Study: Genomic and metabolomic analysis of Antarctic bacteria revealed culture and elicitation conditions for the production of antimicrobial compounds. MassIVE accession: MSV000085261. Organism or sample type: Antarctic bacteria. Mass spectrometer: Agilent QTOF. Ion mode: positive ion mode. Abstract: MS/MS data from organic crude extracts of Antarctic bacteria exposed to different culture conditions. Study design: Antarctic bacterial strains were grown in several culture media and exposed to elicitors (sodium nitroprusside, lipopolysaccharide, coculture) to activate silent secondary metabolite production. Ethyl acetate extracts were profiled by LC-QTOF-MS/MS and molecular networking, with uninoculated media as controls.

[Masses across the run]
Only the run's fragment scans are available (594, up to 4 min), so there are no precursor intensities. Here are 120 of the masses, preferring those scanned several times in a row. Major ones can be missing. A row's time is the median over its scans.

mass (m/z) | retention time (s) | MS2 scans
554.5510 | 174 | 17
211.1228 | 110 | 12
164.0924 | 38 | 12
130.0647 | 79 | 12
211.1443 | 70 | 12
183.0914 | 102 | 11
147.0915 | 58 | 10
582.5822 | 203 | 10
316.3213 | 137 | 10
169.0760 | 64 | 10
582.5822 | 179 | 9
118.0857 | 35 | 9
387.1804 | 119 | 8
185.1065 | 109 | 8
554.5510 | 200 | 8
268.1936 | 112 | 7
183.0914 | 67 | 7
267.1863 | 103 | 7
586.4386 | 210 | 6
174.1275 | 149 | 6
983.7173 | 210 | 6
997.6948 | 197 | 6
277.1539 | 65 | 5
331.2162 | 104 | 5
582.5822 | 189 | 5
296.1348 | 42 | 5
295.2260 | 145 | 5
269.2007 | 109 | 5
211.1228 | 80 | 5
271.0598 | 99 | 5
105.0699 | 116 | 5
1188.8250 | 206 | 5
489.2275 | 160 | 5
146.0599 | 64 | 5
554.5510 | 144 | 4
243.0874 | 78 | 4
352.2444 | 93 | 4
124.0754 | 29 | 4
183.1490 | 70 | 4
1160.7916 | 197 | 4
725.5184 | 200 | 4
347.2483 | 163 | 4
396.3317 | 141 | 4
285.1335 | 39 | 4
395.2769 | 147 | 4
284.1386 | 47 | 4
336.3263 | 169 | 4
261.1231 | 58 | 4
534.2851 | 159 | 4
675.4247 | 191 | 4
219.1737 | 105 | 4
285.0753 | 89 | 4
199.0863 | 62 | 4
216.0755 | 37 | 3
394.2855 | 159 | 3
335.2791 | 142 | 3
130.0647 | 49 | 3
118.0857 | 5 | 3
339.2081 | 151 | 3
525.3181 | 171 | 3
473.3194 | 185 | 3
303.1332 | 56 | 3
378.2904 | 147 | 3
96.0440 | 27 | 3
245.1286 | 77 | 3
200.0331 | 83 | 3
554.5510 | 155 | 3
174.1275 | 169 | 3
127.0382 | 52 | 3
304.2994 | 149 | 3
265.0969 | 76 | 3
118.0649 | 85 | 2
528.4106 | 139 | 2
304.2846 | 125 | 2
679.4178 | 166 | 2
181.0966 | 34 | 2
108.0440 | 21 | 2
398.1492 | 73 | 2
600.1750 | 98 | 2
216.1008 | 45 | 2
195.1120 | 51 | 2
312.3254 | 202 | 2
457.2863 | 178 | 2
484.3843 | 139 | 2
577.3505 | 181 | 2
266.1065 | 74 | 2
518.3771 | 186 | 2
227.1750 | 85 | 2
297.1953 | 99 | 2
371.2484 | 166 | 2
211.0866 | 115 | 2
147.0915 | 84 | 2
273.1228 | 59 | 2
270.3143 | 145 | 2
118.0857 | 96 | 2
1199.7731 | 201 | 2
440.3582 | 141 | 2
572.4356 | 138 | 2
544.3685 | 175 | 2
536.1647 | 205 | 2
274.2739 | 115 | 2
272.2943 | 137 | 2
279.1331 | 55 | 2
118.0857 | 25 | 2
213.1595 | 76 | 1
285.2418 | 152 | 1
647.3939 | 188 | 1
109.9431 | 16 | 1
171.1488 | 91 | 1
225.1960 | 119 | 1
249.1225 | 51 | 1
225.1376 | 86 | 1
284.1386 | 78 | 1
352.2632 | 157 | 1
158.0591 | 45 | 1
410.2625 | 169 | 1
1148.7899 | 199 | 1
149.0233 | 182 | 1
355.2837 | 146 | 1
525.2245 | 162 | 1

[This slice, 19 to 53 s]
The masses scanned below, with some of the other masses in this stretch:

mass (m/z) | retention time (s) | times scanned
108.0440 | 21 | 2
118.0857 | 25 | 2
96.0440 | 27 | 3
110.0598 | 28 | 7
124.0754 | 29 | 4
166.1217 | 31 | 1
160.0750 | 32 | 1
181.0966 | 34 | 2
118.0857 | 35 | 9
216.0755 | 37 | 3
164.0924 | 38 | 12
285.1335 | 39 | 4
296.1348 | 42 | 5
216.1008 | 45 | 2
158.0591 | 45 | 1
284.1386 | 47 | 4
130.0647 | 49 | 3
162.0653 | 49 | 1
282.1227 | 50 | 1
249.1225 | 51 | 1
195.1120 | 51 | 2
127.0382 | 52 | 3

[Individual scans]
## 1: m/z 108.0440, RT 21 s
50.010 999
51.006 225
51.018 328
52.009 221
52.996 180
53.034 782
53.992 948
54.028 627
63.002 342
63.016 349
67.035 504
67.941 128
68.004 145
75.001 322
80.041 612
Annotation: The ion is C6H6NO+. This scan alone may not settle the call. Much of the strong signal is not assigned to this ion.

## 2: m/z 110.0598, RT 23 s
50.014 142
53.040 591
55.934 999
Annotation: The ion is C6H8NO+. Much of the strong signal is not assigned to this ion.

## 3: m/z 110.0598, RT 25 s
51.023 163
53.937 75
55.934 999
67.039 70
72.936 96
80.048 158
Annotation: Ion C6H8NO+, likely [M+H]+ of C6H7NO; structure open. Much of the strong signal is not assigned to this ion.

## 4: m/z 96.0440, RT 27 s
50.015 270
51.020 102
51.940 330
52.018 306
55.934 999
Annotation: The ion is C5H6NO+. This scan alone may not settle the call. Much of the strong signal is not assigned to this ion.

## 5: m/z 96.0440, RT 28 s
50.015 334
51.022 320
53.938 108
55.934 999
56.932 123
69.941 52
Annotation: Best ion formula, uncertain: C5H6NO+. Much of the strong signal is not assigned to this ion.

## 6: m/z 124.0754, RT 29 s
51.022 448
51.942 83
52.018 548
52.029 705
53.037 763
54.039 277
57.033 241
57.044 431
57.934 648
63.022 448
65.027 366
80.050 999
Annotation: Ion C7H10NO+, likely [M+H]+ of C7H9NO; structure open.
Annotated peaks:
80.050 C5H6N+ loss of C2H4O
63.022 C5H3+ loss of C2H7NO
57.033 C3H5O+ loss of C4H5N
53.037 C4H5+ loss of C3H5NO
52.018 C3H2N+ loss of C4H8O
51.022 C4H3+ loss of C3H7NO
Chance of each structure for C7H9NO [M+H]+:
4-amino-2-methylphenol, Cc1cc(N)ccc1O, p=0.12
not listed, p=0.88

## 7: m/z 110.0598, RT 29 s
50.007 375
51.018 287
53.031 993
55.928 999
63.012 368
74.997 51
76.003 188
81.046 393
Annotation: The ion is C6H8NO+. Much of the strong signal is not assigned to this ion.

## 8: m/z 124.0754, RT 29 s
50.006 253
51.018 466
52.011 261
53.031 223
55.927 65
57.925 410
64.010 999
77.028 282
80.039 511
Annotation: Best ion formula, uncertain: C7H10NO+. Much of the strong signal is not assigned to this ion.

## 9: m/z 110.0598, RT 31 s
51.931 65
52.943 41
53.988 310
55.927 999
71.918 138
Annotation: Best ion formula, uncertain: C6H8NO+. Much of the strong signal is not assigned to this ion.

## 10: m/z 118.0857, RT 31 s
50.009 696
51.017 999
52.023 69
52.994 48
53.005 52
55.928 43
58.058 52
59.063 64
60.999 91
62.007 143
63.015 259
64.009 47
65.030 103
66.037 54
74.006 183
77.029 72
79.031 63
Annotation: The ion is C5H12NO2+. This scan alone may not settle the call. Much of the strong signal is not assigned to this ion.

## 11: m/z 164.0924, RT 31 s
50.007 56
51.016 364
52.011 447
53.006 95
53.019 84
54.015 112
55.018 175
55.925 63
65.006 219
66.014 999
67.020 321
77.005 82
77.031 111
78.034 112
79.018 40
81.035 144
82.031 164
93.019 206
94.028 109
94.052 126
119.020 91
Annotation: The ion is C7H10N5+. This scan alone may not settle the call. Much of the strong signal is not assigned to this ion.

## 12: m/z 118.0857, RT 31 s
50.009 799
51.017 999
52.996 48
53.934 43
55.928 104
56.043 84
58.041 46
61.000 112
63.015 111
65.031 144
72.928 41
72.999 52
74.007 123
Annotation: The ion is C5H12NO2+. This scan alone may not settle the call. Much of the strong signal is not assigned to this ion.

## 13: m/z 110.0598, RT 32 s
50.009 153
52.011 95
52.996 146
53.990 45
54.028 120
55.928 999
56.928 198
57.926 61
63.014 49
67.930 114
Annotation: The ion is C6H8NO+. Much of the strong signal is not assigned to this ion.

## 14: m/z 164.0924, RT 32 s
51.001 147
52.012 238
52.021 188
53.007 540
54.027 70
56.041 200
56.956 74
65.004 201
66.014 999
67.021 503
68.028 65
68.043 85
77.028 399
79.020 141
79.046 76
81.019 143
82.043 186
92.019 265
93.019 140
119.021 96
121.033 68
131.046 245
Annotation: The ion is C7H10N5+. This scan alone may not settle the call. Much of the strong signal is not assigned to this ion.

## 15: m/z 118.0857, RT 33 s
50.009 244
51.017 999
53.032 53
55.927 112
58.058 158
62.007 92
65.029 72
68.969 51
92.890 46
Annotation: The ion is C5H12NO2+. This scan alone may not settle the call. Much of the strong signal is not assigned to this ion.

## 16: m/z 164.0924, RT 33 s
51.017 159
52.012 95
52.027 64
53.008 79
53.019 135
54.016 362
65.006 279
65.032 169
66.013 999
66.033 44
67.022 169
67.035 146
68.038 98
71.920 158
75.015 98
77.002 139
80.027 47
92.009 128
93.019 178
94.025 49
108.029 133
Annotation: The ion is C7H10N5+. This scan alone may not settle the call. Much of the strong signal is not assigned to this ion.

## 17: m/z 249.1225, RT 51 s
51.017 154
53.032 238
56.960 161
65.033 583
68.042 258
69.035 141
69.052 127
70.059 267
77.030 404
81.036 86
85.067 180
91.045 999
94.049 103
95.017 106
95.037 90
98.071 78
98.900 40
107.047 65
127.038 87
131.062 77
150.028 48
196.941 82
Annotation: Best ion formula, uncertain: C11H18N2NaO3+. Another ion of the same compound would help confirm this. Much of the strong signal is not assigned to this ion.

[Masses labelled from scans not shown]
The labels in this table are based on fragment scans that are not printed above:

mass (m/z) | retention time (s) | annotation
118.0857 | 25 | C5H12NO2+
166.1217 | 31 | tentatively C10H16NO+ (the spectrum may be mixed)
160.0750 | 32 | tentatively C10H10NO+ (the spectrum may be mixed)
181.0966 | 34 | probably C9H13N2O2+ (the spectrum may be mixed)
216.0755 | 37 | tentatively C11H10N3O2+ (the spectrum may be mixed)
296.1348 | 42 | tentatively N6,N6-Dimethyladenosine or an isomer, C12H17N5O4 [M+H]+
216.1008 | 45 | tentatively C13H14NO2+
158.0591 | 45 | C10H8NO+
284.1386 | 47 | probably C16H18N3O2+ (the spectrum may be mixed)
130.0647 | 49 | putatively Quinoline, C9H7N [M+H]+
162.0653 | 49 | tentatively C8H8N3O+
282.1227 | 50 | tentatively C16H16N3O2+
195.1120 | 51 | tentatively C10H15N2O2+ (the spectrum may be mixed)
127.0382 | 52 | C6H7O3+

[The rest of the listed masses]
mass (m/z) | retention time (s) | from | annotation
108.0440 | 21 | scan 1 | probably C6H6NO+ (the spectrum may be mixed)
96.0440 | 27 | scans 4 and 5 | probably C5H6NO+ (the spectrum may be mixed)
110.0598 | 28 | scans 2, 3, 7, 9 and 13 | probably C6H7NO [M+H]+ (the spectrum may be mixed)
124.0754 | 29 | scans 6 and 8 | probably C7H9NO [M+H]+
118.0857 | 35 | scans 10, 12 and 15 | probably C5H12NO2+ (the spectrum may be mixed)
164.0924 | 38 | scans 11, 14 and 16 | probably C7H10N5+ (the spectrum may be mixed)
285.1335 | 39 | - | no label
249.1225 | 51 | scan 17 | tentatively C11H18N2NaO3+ (the spectrum may be mixed)